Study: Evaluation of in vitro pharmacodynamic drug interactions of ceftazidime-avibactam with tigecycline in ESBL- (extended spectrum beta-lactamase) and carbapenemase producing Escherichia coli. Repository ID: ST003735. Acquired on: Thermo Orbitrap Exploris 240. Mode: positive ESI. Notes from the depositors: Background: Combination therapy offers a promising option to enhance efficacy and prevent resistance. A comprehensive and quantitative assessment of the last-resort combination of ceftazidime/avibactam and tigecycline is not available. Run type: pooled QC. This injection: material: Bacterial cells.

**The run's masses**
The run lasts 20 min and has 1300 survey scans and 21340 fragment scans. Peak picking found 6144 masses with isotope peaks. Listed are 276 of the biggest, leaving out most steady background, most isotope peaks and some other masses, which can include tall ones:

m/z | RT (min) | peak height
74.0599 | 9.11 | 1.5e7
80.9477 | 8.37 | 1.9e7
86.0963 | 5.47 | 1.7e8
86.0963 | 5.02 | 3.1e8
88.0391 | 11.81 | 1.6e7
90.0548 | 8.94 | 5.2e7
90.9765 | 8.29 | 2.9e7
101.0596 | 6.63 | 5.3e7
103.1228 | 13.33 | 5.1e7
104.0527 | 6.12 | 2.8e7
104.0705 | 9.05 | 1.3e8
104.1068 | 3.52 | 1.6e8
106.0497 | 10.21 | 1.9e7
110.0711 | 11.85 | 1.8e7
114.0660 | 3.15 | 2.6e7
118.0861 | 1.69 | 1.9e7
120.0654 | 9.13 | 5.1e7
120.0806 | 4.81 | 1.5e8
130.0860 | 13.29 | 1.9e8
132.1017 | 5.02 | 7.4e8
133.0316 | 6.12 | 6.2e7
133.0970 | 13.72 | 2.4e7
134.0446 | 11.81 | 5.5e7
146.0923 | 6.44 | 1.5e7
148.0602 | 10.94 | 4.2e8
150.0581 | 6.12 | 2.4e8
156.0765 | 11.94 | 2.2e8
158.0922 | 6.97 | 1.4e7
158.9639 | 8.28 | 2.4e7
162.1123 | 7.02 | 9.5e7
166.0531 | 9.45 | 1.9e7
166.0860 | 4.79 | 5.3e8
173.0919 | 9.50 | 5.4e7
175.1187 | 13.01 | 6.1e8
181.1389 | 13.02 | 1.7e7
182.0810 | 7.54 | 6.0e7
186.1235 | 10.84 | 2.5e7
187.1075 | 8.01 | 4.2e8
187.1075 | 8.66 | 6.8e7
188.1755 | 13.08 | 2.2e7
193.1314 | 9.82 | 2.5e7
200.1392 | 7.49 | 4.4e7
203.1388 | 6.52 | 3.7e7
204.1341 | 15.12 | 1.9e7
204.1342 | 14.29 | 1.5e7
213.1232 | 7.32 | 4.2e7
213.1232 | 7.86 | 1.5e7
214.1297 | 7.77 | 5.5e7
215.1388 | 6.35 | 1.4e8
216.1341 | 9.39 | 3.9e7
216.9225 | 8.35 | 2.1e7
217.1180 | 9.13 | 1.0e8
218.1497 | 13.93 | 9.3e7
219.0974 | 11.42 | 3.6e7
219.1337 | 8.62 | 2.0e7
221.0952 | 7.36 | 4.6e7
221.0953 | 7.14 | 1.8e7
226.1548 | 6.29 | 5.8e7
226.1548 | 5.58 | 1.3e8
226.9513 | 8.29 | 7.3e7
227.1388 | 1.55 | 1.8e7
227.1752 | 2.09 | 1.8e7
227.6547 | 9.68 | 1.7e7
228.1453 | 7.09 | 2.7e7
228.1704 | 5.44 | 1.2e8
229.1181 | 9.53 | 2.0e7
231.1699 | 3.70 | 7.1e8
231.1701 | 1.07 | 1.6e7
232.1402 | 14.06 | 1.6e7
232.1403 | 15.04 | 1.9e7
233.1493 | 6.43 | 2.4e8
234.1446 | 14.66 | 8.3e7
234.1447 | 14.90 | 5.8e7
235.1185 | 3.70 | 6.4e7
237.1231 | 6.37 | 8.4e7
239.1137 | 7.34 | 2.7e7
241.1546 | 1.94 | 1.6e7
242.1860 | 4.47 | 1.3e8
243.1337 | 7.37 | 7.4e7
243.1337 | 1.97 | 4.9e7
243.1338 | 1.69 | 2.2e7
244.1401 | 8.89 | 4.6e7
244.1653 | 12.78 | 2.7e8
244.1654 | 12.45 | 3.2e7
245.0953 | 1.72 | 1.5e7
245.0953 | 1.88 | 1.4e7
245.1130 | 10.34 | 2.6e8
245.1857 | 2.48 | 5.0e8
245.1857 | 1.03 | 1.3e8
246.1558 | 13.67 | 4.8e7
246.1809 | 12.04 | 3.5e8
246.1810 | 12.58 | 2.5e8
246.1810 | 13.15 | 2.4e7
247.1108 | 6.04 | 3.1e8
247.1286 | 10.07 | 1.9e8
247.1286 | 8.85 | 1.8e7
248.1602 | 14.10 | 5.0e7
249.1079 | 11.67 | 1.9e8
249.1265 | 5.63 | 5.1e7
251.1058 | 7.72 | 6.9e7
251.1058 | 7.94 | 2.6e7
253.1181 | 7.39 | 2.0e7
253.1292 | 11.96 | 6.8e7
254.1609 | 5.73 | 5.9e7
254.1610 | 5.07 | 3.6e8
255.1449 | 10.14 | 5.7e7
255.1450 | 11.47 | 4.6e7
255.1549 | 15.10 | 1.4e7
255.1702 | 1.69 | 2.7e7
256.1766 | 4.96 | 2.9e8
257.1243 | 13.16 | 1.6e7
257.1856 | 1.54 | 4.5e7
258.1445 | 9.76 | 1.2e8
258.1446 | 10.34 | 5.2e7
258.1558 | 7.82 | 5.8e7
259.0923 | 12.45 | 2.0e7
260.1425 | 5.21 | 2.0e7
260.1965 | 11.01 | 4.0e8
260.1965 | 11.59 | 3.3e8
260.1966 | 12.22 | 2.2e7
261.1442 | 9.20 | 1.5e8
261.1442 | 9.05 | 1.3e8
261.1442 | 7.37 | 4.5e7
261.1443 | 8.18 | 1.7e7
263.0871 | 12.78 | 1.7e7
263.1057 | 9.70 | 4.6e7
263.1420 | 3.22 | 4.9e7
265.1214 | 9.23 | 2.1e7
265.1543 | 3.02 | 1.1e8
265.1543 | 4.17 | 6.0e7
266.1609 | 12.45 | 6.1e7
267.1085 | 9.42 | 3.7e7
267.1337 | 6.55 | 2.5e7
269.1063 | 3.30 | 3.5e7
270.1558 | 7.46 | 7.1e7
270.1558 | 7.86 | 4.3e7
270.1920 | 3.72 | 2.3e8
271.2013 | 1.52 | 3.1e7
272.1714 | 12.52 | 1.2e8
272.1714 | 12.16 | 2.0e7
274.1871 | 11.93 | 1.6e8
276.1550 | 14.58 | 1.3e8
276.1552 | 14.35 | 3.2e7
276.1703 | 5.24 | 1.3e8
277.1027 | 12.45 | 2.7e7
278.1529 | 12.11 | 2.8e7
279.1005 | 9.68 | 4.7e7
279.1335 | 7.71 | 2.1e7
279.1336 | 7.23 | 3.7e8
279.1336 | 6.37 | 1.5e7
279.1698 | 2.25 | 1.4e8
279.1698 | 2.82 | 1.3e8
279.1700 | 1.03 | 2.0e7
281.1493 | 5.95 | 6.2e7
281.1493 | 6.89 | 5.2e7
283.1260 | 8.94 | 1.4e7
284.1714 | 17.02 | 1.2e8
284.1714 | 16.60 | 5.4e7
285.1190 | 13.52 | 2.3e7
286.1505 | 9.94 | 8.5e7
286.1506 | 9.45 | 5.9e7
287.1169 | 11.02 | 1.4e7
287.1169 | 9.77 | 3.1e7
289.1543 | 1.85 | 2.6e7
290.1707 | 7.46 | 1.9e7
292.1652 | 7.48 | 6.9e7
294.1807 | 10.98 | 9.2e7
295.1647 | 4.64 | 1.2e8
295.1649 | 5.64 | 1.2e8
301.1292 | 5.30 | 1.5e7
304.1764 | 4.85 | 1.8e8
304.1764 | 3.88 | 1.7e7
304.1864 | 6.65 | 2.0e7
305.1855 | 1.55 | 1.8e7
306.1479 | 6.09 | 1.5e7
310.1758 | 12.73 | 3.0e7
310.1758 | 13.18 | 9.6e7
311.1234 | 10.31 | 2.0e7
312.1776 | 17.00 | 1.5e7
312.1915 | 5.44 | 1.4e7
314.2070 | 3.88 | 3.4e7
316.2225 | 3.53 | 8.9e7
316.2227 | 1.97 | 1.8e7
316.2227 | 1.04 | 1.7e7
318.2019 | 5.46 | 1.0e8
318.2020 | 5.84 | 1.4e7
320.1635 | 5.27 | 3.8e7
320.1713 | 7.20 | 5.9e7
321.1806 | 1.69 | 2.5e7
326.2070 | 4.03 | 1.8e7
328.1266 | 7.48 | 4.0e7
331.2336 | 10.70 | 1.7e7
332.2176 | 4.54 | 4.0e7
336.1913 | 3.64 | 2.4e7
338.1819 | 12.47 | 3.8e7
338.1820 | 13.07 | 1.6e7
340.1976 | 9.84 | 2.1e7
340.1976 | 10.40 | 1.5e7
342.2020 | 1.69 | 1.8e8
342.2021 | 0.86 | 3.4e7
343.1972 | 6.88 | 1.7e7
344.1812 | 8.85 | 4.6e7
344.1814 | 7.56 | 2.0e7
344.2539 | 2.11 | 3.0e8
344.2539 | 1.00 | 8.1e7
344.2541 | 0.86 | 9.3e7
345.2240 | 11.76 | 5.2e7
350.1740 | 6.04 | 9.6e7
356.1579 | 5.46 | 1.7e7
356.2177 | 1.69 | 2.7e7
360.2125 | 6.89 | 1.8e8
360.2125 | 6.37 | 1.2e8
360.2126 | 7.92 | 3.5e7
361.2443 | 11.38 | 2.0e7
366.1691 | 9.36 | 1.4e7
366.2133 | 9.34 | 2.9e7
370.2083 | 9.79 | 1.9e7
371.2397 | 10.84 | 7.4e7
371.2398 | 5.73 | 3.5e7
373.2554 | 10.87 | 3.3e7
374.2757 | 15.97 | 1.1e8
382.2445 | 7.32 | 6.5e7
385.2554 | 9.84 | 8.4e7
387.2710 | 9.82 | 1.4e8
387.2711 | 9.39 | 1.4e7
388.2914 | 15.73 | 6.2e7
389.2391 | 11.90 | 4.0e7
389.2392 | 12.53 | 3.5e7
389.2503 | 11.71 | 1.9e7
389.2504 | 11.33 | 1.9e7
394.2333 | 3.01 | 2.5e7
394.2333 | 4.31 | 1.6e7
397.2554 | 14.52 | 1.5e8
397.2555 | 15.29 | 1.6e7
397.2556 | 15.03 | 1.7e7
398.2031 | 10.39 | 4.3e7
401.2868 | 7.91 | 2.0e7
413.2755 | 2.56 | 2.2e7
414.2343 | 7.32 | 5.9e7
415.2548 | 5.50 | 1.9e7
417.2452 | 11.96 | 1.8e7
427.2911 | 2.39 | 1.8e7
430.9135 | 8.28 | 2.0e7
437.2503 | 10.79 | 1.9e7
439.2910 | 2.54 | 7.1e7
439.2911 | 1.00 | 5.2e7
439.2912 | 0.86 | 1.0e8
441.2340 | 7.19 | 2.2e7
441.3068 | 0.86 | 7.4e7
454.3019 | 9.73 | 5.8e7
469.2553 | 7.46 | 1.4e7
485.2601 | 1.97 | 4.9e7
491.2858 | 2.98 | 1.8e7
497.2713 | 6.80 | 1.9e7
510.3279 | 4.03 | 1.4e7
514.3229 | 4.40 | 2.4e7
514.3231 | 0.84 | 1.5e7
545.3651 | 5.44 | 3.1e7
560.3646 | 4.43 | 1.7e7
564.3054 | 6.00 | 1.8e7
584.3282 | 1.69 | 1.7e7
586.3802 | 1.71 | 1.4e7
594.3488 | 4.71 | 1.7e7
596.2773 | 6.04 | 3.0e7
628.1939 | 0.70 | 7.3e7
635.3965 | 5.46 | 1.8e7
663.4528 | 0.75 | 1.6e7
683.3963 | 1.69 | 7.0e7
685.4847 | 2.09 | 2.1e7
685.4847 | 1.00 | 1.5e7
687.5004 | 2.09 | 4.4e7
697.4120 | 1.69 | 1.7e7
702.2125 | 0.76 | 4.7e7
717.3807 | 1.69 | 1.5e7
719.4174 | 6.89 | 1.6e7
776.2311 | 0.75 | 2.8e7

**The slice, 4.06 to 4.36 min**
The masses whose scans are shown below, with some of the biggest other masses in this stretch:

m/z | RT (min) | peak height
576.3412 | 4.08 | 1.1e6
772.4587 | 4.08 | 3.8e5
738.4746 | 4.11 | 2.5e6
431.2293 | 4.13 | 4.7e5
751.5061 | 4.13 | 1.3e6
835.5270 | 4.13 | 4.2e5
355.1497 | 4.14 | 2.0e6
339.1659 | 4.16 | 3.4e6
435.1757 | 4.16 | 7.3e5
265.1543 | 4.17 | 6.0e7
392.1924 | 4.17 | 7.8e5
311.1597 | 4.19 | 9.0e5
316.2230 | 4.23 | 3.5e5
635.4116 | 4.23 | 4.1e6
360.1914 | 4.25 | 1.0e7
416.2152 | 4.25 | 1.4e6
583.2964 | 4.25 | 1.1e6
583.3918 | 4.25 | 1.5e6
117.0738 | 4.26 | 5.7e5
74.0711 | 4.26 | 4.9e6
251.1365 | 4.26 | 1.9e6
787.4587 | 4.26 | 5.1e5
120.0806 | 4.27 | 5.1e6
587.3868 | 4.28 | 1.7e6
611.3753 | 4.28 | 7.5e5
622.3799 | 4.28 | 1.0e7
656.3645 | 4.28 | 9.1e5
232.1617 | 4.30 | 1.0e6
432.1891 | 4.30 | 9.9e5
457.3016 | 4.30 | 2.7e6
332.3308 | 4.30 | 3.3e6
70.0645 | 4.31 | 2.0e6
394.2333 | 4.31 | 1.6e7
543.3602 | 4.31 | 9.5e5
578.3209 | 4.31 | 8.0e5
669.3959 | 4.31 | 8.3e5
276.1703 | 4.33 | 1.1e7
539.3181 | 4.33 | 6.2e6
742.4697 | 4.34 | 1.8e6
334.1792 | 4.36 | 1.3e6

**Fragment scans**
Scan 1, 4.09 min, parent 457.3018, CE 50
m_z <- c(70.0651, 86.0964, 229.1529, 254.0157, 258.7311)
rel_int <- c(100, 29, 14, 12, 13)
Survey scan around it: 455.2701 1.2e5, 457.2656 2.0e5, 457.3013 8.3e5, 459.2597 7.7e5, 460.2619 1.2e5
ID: Ion formula probably C22H41N4O6+.
Peak assignments: 70.0651: C4H8N+; 86.0964: C5H12N+
Ranked candidates for C11H20N2O3 [2M+H]+: Pro-ile, CCC(C)C(NC(=O)C1CCCN1)C(=O)O 12%; Leucylproline, CC(C)CC(N)C(=O)N1CCCC1C(=O)O 3%; something else 85%

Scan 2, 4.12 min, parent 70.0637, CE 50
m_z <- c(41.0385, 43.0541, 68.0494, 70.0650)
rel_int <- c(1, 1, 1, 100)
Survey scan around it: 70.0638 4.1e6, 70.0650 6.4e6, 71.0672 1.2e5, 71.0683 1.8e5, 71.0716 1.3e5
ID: Ion formula probably C4H8N+.
Peak assignments: 41.0385: C3H5+ loss of CH3N; 43.0541: C3H7+ loss of HCN; 70.0650: C4H8N+ precursor

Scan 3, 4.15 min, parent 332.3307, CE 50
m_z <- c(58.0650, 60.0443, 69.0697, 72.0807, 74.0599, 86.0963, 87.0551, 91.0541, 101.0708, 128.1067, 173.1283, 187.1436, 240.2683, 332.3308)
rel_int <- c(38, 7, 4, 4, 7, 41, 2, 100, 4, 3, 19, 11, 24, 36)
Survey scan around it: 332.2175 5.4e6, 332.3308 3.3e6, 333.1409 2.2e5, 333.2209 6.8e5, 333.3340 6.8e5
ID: C23H42N+; most likely C23H42N as [M]+. No structure assigned.
Peak assignments: 58.0650: C3H8N+; 86.0963: C5H12N+; 91.0541: C7H7+; 240.2683: C16H34N+ loss of C7H8; 332.3308: C23H42N+ precursor
Ranked candidates for C23H42N [M]+: benzyl-dodecyl-diethylazanium, CCCCCCCCCCCC[N+](CC)(CC)Cc1ccccc1 23%; Benzyl-dimethyl-tetradecylammonium, CCCCCCCCCCCCCC[N+](C)(C)Cc1ccccc1 7%; something else 70%

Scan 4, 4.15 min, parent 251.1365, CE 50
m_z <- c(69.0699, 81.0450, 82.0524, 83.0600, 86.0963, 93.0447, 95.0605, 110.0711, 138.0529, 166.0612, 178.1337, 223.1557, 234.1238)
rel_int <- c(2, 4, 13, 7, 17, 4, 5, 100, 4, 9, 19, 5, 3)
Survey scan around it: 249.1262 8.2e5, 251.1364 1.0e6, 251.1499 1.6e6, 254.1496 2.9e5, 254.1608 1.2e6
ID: Ion formula C11H20N2NaO3+; adduct and structure open. Another ion of the same compound would help confirm this. The spectrum may be mixed.

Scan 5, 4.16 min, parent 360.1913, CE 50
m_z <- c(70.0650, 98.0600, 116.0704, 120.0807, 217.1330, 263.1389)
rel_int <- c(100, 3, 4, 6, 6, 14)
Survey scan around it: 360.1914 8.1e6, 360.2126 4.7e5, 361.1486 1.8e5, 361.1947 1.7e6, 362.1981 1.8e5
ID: [M+H]+ of C19H25N3O4; probably Pro-Pro-Phe, O=C(O)C(Cc1ccccc1)NC(=O)C1CCCN1C(=O)C1CCCN1 or a near isomer. Class: Polypeptides.
Peak assignments: 70.0650: C4H8N+; 116.0704: C5H10NO2+; 120.0807: C8H10N+; 217.1330: C13H17N2O+ loss of C6H9NO3; 263.1389: C14H19N2O3+ loss of C5H7NO

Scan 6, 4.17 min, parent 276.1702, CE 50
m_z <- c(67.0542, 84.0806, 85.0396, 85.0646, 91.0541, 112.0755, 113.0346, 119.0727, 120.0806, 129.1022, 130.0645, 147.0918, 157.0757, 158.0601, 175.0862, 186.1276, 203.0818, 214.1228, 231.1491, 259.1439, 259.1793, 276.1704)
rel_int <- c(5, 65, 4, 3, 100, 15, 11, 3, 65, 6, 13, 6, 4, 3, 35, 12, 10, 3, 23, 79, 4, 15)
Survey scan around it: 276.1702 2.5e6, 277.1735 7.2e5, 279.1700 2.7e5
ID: C15H22N3O2+; most likely C15H21N3O2 as [M+H]+. No structure assigned.
Peak assignments: 67.0542: C5H7+; 84.0806: C5H10N+ loss of C10H12N2O2; 91.0541: C7H7+ loss of C8H15N3O2; 112.0755: C6H10NO+ loss of C9H12N2O; 113.0346: C4H5N2O2+ loss of C11H17N; 120.0806: C8H10N+ loss of C7H12N2O2; 129.1022: C6H13N2O+ loss of C9H9NO; 130.0645: C9H8N+ loss of C6H14N2O2; 147.0918: C9H11N2+ loss of C6H11NO2; 175.0862: C10H11N2O+ loss of C5H11NO; 186.1276: C13H16N+ loss of C2H6N2O2; 203.0818: C11H11N2O2+ loss of C4H11N; 231.1491: C14H19N2O+ loss of CH3NO; 259.1439: C15H19N2O2+ loss of NH3; 276.1704: C15H22N3O2+ precursor
Ranked candidates for C15H21N3O2 [M+H]+: 3-(4-aminobutyl)-6-benzylpiperazine-2,5-dione, NCCCCC1NC(=O)C(Cc2ccccc2)NC1=O 17%; CC(C)(N)CC1NC(=O)C(Cc2ccccc2)NC1=O (in silico) 5%; something else 78%

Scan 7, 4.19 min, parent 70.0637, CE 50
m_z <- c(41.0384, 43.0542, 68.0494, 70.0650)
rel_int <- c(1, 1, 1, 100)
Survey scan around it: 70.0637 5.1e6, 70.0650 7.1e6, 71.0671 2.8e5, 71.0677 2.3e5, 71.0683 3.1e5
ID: Ion formula probably C4H8N+.
Peak assignments: 41.0384: C3H5+ loss of CH3N; 43.0542: C3H7+ loss of HCN; 70.0650: C4H8N+ precursor

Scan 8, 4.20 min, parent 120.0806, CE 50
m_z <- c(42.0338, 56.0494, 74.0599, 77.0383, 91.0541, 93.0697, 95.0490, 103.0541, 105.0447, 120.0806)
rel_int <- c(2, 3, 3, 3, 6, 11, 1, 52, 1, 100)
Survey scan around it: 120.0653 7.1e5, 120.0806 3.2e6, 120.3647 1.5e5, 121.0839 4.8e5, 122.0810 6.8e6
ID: Ion formula C8H10N+; adduct and structure open. May be an in-source fragment.
Peak assignments: 56.0494: C3H6N+ loss of C5H4; 77.0383: C6H5+ loss of C2H5N; 91.0541: C7H7+ loss of CH3N; 93.0697: C7H9+ loss of HCN; 103.0541: C8H7+ loss of NH3; 120.0806: C8H10N+ precursor

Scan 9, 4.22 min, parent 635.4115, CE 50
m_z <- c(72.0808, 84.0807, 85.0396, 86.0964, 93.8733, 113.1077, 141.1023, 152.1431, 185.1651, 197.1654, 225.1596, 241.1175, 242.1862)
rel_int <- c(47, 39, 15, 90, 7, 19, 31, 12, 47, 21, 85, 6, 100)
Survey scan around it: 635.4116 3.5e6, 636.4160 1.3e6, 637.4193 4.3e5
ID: Ion formula probably C32H55N6O7+.
Peak assignments: 72.0808: C4H10N+; 84.0807: C5H10N+; 85.0396: C3H5N2O+; 86.0964: C5H12N+; 113.1077: C6H13N2+; 141.1023: C7H13N2O+; 152.1431: C10H18N+; 185.1651: C10H21N2O+; 197.1654: C11H21N2O+; 225.1596: C12H21N2O2+; 241.1175: C11H17N2O4+; 242.1862: C12H24N3O2+

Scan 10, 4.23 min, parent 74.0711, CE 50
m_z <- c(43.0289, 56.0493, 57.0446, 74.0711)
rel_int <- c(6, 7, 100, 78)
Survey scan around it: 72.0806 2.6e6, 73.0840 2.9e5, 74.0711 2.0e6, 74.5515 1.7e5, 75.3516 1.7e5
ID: C2H8N3+; most likely C2H7N3 as [M+H]+. No structure assigned.
Peak assignments: 57.0446: C2H5N2+ loss of NH3; 74.0711: C2H8N3+ precursor

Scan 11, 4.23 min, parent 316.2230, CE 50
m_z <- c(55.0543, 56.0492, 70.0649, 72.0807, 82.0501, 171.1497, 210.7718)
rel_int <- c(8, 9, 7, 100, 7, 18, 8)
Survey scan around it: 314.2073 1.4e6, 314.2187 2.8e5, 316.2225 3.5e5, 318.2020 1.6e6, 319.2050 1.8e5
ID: [M+H]+ of C15H29N3O4; probably CC(C)C(N)C(=O)NC(C(=O)NC(C(=O)O)C(C)C)C(C)C or a near isomer. Class: Polypeptides.
Peak assignments: 55.0543: C4H7+; 56.0492: C3H6N+; 70.0649: C4H8N+; 72.0807: C4H10N+; 171.1497: C9H19N2O+ loss of C6H11NO3

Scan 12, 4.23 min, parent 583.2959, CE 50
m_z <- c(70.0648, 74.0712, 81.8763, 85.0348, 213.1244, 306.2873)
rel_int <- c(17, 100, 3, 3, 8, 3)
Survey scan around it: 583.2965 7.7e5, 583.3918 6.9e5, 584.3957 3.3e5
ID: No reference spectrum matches. No formula scored well. Small ions: 74.0712 C2H8N3+, 70.0648 C4H8N+.

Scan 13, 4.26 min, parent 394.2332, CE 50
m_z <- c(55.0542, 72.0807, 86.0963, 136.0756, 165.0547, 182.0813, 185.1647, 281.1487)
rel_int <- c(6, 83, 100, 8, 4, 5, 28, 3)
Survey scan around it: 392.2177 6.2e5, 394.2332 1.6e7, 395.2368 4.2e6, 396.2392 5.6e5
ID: [M+H]+ of C20H31N3O5; a weak lead is Leu-Val-Tyr, CC(C)CC(N)C(=O)NC(C(=O)NC(Cc1ccc(O)cc1)C(=O)O)C(C)C or something close to it.
Peak assignments: 55.0542: C4H7+; 72.0807: C4H10N+; 86.0963: C5H12N+; 136.0756: C8H10NO+; 165.0547: C9H9O3+; 182.0813: C9H12NO3+; 185.1647: C10H21N2O+
Ranked candidates for C20H31N3O5 [M+H]+: Leu-Val-Tyr, CC(C)CC(N)C(=O)NC(C(=O)NC(Cc1ccc(O)cc1)C(=O)O)C(C)C 41%; Ile-Val-Tyr, CCC(C)C(N)C(=O)NC(C(=O)NC(Cc1ccc(O)cc1)C(=O)O)C(C)C 12%; something else 47%

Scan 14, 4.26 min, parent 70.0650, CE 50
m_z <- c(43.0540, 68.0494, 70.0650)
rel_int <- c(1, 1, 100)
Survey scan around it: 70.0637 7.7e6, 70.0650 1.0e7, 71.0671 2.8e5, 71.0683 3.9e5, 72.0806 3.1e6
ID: Ion formula C4H8N+; adduct and structure open. May be an in-source fragment.
Peak assignments: 43.0540: C3H7+ loss of HCN; 70.0650: C4H8N+ precursor

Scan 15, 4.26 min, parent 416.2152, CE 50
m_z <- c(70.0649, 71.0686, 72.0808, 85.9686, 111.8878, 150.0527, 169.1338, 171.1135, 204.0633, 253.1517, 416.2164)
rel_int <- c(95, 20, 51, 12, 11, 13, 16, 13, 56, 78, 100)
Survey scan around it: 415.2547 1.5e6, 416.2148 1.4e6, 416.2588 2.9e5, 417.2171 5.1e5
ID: Comes out with scan 13, and the two masses fit one molecule, C20H31N3O5, as [M+H]+ there and [M+Na]+ here. So this ion is probably C20H31N3NaO5+.
Peak assignments: 70.0649: C4H8N+; 72.0808: C4H10N+; 150.0527: C6H9NNaO2+; 169.1338: C9H17N2O+; 204.0633: C9H11NNaO3+; 253.1517: C11H22N2NaO3+ loss of C9H9NO2; 416.2164: C20H31N3NaO5+ precursor

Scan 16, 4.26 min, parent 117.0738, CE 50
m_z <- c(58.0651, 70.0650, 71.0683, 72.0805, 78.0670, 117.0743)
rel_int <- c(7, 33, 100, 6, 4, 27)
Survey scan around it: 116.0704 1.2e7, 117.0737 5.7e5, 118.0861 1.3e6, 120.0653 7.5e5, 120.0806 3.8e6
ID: Ion formula C5H10NO2+; adduct and structure open. The selected precursor is its M+1 isotope peak.

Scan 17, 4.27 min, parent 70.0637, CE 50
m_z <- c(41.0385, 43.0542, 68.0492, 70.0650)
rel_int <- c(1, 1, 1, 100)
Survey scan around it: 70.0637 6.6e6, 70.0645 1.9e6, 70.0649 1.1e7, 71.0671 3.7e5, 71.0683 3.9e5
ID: Ion formula probably C4H8N+.
Peak assignments: 41.0385: C3H5+ loss of CH3N; 43.0542: C3H7+ loss of HCN; 70.0650: C4H8N+ precursor

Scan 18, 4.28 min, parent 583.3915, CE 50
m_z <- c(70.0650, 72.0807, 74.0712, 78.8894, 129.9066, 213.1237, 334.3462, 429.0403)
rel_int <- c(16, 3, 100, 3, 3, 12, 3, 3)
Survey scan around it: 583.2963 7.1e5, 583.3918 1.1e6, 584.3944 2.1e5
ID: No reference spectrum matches. No formula scored well. Small ions: 74.0712 C2H8N3+, 70.0650 C4H8N+.

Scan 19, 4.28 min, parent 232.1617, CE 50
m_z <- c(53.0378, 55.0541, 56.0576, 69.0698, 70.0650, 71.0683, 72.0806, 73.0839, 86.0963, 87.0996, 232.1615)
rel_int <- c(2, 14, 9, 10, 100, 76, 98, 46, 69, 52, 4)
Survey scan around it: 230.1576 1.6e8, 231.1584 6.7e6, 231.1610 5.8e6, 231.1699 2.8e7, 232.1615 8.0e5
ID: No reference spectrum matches. No formula scored well. The spectrum may be mixed.

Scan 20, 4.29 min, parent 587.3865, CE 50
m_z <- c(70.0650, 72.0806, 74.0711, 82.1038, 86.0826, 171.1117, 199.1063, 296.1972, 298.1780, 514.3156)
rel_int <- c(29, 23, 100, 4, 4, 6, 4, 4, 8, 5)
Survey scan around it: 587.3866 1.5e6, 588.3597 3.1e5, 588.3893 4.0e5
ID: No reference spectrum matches. No formula scored well. Small ions: 74.0711 C2H8N3+, 72.0806 C4H10N+, 70.0650 C4H8N+.

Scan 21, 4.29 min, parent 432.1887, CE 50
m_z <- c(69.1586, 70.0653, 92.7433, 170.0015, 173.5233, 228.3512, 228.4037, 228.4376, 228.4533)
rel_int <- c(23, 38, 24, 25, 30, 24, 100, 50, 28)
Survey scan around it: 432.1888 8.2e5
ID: Comes out with scan 13, and together they fit one molecule, C20H31N3O5, as [M+H]+ there and [M+K]+ here. The ion is then C20H31KN3O5+.

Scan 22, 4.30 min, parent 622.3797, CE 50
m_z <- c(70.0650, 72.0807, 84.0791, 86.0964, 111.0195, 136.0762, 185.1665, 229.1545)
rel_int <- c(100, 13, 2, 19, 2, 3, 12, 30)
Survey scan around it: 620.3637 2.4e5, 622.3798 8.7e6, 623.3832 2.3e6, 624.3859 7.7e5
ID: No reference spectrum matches. No formula scored well. Small ions: 86.0964 C5H12N+, 72.0807 C4H10N+, 70.0650 C4H8N+.

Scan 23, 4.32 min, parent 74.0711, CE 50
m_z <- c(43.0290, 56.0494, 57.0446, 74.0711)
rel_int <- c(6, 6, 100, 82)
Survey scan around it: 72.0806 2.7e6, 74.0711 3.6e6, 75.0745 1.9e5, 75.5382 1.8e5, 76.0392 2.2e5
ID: C2H8N3+; most likely C2H7N3 as [M+H]+. No structure assigned. Class: Organonitrogen compounds.
Peak assignments: 57.0446: C2H5N2+ loss of NH3; 74.0711: C2H8N3+ precursor

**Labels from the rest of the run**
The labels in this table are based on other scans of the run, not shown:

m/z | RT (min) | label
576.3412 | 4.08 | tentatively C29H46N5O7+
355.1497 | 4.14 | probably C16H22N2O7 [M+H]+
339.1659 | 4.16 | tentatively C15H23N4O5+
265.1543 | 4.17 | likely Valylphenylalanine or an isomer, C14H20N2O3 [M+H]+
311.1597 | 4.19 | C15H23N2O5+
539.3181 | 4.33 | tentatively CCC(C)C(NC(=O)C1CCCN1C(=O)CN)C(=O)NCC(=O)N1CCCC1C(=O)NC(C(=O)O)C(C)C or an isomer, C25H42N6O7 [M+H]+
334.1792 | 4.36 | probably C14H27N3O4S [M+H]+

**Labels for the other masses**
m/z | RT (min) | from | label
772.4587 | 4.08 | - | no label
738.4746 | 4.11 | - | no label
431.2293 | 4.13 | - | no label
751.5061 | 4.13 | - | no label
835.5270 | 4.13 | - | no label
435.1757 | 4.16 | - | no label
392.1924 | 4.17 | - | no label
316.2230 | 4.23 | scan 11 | likely CC(C)C(N)C(=O)NC(C(=O)NC(C(=O)O)C(C)C)C(C)C or an isomer, C15H29N3O4 [M+H]+
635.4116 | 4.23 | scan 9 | tentatively C32H55N6O7+
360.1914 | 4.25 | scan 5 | likely Pro-Pro-Phe or an isomer, C19H25N3O4 [M+H]+
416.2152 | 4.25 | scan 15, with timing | probably [M+Na]+ of the molecule that gives 394.2333 (tentatively Leu-Val-Tyr or an isomer)
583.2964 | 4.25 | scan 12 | no label
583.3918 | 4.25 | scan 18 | no label
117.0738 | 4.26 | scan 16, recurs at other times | perhaps an isotope peak of C5H10NO2+ (perhaps background, or a peak's tail)
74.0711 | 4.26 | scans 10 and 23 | probably C2H7N3 [M+H]+
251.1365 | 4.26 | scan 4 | probably C11H20N2NaO3+ (the spectrum may be mixed)
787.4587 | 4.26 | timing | probably [2M+H]+ of the molecule that gives 394.2333 (tentatively Leu-Val-Tyr or an isomer)
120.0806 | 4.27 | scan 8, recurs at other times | C8H10N+ (perhaps background, or a peak's tail)
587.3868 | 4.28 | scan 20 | no label
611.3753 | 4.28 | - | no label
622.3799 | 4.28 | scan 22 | no label
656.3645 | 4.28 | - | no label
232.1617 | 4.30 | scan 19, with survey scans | probably an isotope peak of 229.1543
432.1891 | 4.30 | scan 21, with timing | probably [M+K]+ of the molecule that gives 394.2333 (tentatively Leu-Val-Tyr or an isomer)
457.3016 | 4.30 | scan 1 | tentatively C22H41N4O6+
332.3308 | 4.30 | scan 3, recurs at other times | probably C23H42N [M]+ (perhaps background, or a peak's tail)
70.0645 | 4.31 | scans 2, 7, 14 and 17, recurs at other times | tentatively C4H8N+ (perhaps background, or a peak's tail)
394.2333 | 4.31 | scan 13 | tentatively Leu-Val-Tyr or an isomer, C20H31N3O5 [M+H]+
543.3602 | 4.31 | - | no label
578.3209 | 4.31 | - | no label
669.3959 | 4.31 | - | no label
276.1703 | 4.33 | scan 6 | probably C15H21N3O2 [M+H]+
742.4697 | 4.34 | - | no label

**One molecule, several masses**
- At 4.31 min, 4 masses probably come from one molecule, tentatively Leu-Val-Tyr or an isomer (C20H31N3O5): 394.2333 [M+H]+, 416.2152 [M+Na]+, 432.1891 [M+K]+ and 787.4587 [2M+H]+.